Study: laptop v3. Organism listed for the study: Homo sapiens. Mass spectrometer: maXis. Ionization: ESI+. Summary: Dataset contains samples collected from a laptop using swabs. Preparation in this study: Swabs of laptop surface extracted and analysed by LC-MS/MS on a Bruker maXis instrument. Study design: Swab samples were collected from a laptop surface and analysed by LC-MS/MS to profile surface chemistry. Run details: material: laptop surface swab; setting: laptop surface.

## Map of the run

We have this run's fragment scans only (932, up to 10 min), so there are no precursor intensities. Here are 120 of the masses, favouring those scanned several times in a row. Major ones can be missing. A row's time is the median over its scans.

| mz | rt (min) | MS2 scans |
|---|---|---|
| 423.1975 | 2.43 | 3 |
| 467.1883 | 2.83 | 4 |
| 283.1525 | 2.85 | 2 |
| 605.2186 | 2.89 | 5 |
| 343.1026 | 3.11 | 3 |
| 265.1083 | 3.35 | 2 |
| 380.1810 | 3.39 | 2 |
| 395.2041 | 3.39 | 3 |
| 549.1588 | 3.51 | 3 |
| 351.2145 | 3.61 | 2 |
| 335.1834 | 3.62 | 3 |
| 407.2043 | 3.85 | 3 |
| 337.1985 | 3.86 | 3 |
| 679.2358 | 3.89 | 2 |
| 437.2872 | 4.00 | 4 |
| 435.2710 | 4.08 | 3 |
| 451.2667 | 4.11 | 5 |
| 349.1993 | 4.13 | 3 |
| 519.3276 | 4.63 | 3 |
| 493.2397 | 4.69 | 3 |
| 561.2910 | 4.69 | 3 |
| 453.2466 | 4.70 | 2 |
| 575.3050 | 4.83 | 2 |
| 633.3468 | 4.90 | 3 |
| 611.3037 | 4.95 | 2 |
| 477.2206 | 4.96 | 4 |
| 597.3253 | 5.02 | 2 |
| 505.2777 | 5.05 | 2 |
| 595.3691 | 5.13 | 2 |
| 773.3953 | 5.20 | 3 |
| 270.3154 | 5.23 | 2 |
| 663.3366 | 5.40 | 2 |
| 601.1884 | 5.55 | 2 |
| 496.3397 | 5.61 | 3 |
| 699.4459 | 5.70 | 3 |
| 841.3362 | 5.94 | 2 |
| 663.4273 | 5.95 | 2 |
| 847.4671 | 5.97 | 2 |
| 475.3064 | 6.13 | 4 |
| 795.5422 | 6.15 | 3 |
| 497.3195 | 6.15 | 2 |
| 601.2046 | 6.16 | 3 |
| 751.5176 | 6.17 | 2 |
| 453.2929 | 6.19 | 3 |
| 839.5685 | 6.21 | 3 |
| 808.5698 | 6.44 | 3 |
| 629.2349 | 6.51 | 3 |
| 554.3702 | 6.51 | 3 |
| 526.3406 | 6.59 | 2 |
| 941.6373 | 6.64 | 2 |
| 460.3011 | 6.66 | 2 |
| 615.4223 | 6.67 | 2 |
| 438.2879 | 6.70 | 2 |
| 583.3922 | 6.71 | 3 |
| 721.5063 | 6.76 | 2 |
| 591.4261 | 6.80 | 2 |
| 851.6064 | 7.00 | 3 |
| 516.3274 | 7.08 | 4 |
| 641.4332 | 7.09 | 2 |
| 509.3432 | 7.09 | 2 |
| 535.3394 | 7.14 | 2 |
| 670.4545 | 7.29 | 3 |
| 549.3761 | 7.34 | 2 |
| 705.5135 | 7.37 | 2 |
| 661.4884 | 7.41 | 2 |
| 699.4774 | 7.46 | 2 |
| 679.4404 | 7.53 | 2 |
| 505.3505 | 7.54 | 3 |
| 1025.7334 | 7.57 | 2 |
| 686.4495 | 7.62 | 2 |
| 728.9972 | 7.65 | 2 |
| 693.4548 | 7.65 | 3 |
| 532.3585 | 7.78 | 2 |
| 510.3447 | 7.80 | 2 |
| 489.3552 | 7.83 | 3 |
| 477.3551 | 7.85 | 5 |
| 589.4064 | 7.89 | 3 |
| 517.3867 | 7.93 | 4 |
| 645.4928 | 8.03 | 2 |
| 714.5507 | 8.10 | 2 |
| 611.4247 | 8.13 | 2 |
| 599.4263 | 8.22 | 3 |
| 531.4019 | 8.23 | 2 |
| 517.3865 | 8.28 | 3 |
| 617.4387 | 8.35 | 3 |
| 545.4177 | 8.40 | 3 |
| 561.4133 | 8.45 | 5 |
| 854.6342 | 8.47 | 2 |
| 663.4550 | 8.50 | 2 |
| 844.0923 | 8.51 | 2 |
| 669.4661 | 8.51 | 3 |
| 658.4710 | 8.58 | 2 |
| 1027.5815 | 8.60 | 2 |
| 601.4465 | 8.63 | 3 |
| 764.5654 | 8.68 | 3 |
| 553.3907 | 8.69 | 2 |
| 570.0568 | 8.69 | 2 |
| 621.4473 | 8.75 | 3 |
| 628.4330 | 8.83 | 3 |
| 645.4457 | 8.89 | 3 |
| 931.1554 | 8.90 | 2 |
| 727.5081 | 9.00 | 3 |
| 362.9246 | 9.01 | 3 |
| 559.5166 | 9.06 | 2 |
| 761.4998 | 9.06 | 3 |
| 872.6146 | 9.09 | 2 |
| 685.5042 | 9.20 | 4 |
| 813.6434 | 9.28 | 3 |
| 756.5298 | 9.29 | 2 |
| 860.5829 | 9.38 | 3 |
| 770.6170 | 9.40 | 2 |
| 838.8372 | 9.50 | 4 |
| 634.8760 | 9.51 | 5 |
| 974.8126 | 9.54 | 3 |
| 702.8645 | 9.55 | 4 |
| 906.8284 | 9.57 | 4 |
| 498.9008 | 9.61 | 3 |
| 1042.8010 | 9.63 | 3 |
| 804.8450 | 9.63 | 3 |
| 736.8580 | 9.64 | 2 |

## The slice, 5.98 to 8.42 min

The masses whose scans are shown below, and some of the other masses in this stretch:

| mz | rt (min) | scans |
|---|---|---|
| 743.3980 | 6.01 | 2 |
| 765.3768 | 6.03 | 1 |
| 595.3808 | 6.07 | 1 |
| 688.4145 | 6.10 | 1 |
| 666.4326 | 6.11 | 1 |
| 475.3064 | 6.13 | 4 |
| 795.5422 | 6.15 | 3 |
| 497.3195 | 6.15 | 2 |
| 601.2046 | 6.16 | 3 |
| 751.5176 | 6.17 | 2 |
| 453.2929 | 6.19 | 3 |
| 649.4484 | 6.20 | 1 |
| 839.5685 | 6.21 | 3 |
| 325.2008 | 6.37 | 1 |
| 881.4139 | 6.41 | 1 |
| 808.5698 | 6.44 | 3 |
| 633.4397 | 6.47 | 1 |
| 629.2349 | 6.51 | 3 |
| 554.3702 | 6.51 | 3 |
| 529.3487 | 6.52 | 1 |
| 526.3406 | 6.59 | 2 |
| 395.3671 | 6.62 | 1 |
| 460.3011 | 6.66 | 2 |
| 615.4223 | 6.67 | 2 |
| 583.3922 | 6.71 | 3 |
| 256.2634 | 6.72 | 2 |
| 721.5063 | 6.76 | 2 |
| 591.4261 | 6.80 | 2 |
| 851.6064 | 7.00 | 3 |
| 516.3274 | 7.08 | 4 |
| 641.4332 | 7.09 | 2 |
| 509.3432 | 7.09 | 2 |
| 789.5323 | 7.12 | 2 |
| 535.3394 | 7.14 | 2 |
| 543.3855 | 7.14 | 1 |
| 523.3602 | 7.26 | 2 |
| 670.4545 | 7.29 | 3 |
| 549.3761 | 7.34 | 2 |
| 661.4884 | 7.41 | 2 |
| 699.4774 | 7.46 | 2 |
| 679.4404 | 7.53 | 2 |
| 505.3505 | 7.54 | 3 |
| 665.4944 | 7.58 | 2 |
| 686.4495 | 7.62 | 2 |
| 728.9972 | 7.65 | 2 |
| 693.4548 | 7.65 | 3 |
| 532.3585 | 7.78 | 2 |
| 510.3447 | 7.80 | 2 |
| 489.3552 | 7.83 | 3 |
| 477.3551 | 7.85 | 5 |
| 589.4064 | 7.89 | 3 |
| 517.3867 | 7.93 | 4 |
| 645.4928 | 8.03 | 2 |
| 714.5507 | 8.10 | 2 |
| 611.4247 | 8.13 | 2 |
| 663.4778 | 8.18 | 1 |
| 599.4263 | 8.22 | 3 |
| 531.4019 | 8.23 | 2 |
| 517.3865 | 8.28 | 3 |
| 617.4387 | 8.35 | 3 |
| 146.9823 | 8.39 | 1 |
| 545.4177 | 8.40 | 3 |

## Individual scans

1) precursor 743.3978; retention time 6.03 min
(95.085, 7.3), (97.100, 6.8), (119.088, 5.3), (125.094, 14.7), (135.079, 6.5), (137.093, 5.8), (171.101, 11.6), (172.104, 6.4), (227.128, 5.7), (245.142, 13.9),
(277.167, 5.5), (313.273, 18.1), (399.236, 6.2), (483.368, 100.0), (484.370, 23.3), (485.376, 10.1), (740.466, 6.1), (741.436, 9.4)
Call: Likely the lipid PI 25:1;O2 (C34H63O15P, [M+H]+). Estimated probability 0.83.
Peaks:
95.085 C7H11+
171.101 C9H15O3+
227.128 C12H19O4+
313.273 C19H37O3+
399.236 C21H35O7+
483.368 C28H51O6+

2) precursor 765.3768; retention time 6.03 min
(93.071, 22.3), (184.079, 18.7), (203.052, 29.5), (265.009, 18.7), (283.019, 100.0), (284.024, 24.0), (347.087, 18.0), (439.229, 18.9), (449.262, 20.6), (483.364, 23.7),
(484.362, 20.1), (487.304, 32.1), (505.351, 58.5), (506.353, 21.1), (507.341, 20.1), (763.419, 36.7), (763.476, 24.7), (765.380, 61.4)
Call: Comes out with scan 1, and together they fit one molecule, C34H63O15P, as [M+H]+ there and [M+Na]+ here. Likely the lipid PI 25:1;O2 (C34H63O15P, [M+Na]+). A better scan would help confirm this. Estimated probability 0.71.
Peaks:
203.052 C6H12NaO6+
265.009 C6H11NaO8P+
283.019 C6H13NaO9P+
439.229 C21H36NaO8+
449.262 C20H43NaO7P+
483.364 C26H52NaO6+
765.380 C34H63NaO15P+ (precursor)

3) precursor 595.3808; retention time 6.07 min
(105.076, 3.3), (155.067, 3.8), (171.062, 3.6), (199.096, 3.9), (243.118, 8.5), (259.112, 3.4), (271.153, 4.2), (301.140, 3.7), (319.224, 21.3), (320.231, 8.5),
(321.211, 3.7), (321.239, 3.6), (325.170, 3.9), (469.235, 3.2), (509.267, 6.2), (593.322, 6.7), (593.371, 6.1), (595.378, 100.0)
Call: Ion formula C31H56NaO9+; adduct and structure open. A better scan would help confirm this.

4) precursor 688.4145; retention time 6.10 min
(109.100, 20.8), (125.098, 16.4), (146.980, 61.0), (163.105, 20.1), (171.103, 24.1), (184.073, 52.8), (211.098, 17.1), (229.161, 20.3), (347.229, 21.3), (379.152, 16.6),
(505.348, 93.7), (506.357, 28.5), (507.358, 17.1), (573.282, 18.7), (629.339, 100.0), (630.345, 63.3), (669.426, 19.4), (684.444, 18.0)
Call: Likely the lipid PC 25:1;O2 (C33H64NO10P, [M+Na]+). Estimated probability 0.83.
Peaks:
109.100 C8H13+
146.980 C3HNO6+•
171.103 C12H13N+•
211.098 C14H13NO+•
379.152 C16H28O8P+
505.348 C28H50NaO6+
506.357 C24H54NNaO6P+
573.282 C26H47NaO10P+
629.339 C30H55NaO10P+

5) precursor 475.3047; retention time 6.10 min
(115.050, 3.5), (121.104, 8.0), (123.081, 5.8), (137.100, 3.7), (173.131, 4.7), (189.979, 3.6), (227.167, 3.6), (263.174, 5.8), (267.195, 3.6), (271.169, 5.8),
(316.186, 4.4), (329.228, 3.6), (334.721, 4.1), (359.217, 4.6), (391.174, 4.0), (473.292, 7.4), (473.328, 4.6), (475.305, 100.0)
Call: Best ion formula, uncertain: C28H43O6+. A better scan would help confirm this.

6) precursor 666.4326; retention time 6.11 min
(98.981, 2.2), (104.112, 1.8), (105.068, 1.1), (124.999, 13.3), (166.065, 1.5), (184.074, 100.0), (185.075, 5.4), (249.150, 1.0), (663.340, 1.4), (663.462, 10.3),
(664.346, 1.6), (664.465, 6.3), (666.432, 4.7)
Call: Comes out with scan 4, and together they fit one molecule, C33H64NO10P, as [M+Na]+ there and [M+H]+ here. Likely the lipid PC 25:1;O2 (C33H64NO10P, [M+H]+). Estimated probability 0.82.
Peaks:
124.999 C2H6O4P+
184.074 C5H15NO4P+
666.432 C33H65NO10P+ (precursor)

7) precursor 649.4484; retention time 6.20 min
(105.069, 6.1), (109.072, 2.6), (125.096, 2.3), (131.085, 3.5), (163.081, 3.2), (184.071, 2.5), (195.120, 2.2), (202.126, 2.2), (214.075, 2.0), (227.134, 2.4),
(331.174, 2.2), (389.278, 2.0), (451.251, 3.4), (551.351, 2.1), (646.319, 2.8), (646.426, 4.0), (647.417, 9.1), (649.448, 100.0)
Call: Low-mass fragments fit 131.085 C10H11+, 105.069 C8H9+. No formula scored well. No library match.

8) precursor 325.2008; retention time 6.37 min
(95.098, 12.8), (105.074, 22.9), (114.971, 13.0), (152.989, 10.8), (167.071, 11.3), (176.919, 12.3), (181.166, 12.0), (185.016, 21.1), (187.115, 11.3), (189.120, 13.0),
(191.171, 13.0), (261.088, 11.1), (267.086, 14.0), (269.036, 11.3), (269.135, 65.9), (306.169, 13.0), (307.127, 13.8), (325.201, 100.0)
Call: No formula scored well. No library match.

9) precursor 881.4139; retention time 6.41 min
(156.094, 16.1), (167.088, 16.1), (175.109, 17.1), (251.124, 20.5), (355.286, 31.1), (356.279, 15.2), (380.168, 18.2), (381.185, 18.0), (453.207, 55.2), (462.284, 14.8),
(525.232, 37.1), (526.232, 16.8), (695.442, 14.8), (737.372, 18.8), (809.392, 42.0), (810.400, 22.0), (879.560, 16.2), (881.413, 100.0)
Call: Best ion formula, uncertain: C42H66NaO18+. Estimated probability 0.58.
Peaks:
156.094 C12H12+•
175.109 C10H16NaO+
251.124 C12H20NaO4+
355.286 C21H39O4+
381.185 C27H25O2+
881.413 C42H66NaO18+ (precursor)

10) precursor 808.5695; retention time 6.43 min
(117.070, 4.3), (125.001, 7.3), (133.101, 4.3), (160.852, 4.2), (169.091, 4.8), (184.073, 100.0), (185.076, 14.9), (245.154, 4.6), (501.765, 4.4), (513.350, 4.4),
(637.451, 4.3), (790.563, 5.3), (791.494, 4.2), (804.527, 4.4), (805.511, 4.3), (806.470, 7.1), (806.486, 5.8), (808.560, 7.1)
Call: Ion C42H83NO11P+, likely [M+H]+ of C42H82NO11P; structure open. Estimated probability 0.94.
Possible structures (probability):
CCCCCCCCCCCCCCCC(=O)OCC(COP(=O)([O-])OCC[N+](C)(C)C)OC(=O)CCCCCCCC1OOC(CCCCCCCC)O1 as [M+H]+ (0.48)
CCCCCCCCCCCCCCCC(=O)OCC(COP(=O)(O)OCC[N+](C)(C)C)OC(=O)CCCCCCCC1OOOC1CCCCCCCC as [M]+ (0.04)
something else (0.48)
Peaks:
117.070 C9H9+
133.101 C10H13+
184.073 C5H15NO4P+
245.154 C16H21O2+
790.563 C42H81NO10P+
808.560 C42H83NO11P+ (precursor)

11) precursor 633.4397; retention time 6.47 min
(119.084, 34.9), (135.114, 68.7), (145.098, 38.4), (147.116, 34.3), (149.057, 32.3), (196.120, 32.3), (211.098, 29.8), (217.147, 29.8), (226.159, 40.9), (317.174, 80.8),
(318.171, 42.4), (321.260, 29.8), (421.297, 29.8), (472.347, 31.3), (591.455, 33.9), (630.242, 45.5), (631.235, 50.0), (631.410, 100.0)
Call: Low-mass fragments fit 147.116 C11H15+. No formula scored well. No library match.

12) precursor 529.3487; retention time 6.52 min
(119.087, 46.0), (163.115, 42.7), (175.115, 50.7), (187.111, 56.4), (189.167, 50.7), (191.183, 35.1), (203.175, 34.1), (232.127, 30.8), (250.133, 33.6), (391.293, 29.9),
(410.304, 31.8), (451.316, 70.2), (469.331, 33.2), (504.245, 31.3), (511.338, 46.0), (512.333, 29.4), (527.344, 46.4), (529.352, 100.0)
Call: Best ion formula, uncertain: C30H50NaO6+. Much of the strong signal is not assigned to this ion.

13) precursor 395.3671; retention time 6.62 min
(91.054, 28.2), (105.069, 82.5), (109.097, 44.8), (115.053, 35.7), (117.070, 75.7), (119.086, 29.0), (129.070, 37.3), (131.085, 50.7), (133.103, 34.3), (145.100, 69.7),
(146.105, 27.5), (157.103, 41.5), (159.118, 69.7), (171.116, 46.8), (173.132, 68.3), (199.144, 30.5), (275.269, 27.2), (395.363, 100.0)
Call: Low-mass fragments fit 173.132 C13H17+, 171.116 C13H15+, 159.118 C12H15+, 131.085 C10H11+, 129.070 C10H9+, 119.086 C9H11+, 117.070 C9H9+, 91.054 C7H7+. Often a marker: 91.054 (benzyl or tropylium); isomers are possible. No formula scored well. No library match.

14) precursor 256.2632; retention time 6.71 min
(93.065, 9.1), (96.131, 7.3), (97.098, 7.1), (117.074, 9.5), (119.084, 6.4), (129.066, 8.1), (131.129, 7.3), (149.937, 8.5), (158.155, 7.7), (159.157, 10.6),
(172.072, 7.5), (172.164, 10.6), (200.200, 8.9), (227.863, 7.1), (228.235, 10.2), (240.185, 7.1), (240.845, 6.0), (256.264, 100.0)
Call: Best ion formula, uncertain: C16H34NO+. A better scan would help confirm this.

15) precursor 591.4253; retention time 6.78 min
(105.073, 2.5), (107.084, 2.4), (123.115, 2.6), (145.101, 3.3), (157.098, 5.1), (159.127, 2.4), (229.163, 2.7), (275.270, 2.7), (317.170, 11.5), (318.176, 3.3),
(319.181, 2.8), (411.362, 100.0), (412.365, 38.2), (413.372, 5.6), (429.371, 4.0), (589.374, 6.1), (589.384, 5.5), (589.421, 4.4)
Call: Best ion formula, uncertain: C35H59O7+. A better scan would help confirm this. Estimated probability 0.70.
Possible structures for C35H58O7 [M+H]+ (probability):
CCC(CCC(C)C1CCC2C3C(=O)C=C4CC(OC5OC(CO)C(O)C(O)C5O)CCC4(C)C3CCC12C)C(C)C (0.18)
something else (0.82)
Peaks:
411.362 C29H47O+
429.371 C29H49O2+

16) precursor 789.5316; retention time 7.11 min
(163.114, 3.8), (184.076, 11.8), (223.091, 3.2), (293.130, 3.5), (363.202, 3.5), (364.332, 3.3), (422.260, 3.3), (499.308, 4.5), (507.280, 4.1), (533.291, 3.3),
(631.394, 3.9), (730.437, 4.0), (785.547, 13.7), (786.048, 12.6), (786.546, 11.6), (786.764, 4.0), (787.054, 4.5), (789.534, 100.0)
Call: No formula scored well. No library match.

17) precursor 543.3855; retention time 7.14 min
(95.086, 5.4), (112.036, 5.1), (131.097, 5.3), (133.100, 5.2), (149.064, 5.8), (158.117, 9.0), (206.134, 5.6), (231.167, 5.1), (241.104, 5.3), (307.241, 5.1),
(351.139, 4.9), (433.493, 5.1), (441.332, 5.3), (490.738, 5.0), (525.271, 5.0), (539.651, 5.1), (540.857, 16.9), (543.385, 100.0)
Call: Low-mass fragments fit 133.100 C10H13+, 95.086 C7H11+. No formula scored well. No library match.

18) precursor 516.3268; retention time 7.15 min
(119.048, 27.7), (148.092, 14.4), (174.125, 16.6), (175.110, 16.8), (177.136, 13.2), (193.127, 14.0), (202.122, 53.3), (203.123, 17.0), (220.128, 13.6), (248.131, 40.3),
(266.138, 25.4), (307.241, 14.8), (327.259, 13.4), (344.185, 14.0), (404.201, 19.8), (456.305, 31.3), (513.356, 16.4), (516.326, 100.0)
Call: Best ion formula, uncertain: C28H47NNaO6+. A better scan would help confirm this. Estimated probability 0.67.
Peaks:
119.048 C8H7O+
174.125 C10H17NNa+
175.110 C10H16NaO+
202.122 C13H16NO+
344.185 C18H27NNaO4+
456.305 C26H43NNaO4+
516.326 C28H47NNaO6+ (precursor)

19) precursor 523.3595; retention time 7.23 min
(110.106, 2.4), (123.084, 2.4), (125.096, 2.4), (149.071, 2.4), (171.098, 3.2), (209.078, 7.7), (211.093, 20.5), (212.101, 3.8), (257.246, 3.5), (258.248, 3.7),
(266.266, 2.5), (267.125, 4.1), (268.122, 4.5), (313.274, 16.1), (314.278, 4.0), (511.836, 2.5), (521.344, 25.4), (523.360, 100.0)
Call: Best ion formula, uncertain: C28H52NaO7+. A better scan would help confirm this. Estimated probability 0.79.
Peaks:
125.096 C8H13O+
171.098 C7H16NaO3+
209.078 C9H14NaO4+
211.093 C9H16NaO4+
313.274 C19H37O3+
523.360 C28H52NaO7+ (precursor)

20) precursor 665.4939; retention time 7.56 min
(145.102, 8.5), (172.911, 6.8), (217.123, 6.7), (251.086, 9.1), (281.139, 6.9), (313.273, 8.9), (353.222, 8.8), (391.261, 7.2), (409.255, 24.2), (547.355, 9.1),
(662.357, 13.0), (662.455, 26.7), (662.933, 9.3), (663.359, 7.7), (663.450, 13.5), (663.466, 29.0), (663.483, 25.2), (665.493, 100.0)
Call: Low-mass fragments fit 145.102 C11H13+. No formula scored well. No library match.

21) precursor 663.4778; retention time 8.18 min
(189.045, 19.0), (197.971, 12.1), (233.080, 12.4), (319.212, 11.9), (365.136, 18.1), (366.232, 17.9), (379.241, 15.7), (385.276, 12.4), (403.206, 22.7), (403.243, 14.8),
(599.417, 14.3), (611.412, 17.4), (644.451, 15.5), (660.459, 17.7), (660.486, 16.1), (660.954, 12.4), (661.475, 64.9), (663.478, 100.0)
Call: No formula scored well. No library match.

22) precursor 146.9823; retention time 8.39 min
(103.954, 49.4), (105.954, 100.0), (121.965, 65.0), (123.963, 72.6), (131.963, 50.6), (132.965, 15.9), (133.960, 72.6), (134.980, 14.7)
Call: Likely inorganic or metal-containing ion. Estimated probability 0.80.

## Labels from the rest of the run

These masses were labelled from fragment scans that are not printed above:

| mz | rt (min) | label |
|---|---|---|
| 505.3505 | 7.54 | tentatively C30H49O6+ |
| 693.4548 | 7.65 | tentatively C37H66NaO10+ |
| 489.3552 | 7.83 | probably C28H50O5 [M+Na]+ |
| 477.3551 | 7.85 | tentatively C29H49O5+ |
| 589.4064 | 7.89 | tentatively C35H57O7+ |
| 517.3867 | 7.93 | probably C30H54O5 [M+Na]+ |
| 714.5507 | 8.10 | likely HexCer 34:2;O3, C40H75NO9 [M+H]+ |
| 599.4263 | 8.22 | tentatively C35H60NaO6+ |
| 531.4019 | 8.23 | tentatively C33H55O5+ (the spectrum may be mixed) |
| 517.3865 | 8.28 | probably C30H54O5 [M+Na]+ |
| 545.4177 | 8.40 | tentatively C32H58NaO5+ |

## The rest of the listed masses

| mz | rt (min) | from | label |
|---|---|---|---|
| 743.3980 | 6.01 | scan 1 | likely PI 25:1;O2, C34H63O15P [M+H]+ |
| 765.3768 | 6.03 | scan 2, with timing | probably [M+Na]+ of the molecule that gives 743.3980 (likely PI 25:1;O2) |
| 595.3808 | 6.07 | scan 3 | probably C31H56NaO9+ |
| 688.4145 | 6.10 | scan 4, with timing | probably [M+Na]+ of the molecule that gives 666.4326 (likely PC 25:1;O2) |
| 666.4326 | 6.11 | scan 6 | likely PC 25:1;O2, C33H64NO10P [M+H]+ |
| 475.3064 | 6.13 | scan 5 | tentatively C28H43O6+, in a PEG-type series, so probably a contaminant |
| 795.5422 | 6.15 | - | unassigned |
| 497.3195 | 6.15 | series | probably a PEG-type polymer or detergent, in a series 44.026 Da apart in neutral mass |
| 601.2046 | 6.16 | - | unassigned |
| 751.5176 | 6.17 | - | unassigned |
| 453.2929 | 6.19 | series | probably a PEG-type polymer or detergent, in a series 44.026 Da apart in neutral mass |
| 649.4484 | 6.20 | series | probably a PEG-type polymer or detergent, in a series 44.026 Da apart in neutral mass |
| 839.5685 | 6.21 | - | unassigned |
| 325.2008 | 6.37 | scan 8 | unassigned |
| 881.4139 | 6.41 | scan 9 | tentatively C42H66NaO18+ |
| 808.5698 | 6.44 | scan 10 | probably C42H82NO11P [M+H]+ |
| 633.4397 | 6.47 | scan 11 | unassigned |
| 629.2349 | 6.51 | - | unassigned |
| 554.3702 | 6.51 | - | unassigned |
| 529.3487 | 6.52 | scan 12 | tentatively C30H50NaO6+ (the spectrum may be mixed) |
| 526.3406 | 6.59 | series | probably a PEG-type polymer or detergent, in a series 44.026 Da apart in neutral mass |
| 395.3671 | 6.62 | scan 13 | unassigned |
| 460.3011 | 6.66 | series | probably a PEG-type polymer or detergent, in a series 44.026 Da apart in neutral mass |
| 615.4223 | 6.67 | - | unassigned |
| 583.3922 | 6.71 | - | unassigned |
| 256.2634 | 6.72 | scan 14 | tentatively C16H34NO+ |
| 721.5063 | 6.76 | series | probably a PEG-type polymer or detergent, in a series 44.026 Da apart in neutral mass |
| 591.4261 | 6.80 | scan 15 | tentatively C35H59O7+ |
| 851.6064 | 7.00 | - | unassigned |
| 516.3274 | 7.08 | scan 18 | tentatively C28H47NNaO6+ |
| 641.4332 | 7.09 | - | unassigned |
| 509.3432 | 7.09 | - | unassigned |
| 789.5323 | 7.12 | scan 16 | unassigned |
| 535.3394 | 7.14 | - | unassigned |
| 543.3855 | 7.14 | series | probably a PEG-type polymer or detergent, in a series 44.026 Da apart in neutral mass |
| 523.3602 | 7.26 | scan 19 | tentatively C28H52NaO7+ |
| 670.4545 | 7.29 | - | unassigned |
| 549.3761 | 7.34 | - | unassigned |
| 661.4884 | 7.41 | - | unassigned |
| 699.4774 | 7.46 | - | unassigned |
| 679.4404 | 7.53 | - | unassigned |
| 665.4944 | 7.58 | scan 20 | unassigned |
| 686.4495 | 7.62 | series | probably a PEG-type polymer or detergent, in a series 44.026 Da apart in neutral mass |
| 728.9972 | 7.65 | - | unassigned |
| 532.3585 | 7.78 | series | probably a PEG-type polymer or detergent, in a series 44.026 Da apart in neutral mass |
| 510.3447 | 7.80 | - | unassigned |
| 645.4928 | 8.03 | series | probably a PEG-type polymer or detergent, in a series 44.026 Da apart in neutral mass |
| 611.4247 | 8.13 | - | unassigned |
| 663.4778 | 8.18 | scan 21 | unassigned |
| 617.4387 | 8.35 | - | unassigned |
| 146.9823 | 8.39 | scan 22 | probably an inorganic or metal-containing ion |

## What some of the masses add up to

- At 6.01 min, 2 masses probably come from one molecule, likely PI 25:1;O2 (C34H63O15P): 743.3980 [M+H]+ and 765.3768 [M+Na]+.
- At 6.11 min, 2 masses probably come from one molecule, likely PC 25:1;O2 (C33H64NO10P): 666.4326 [M+H]+ and 688.4145 [M+Na]+.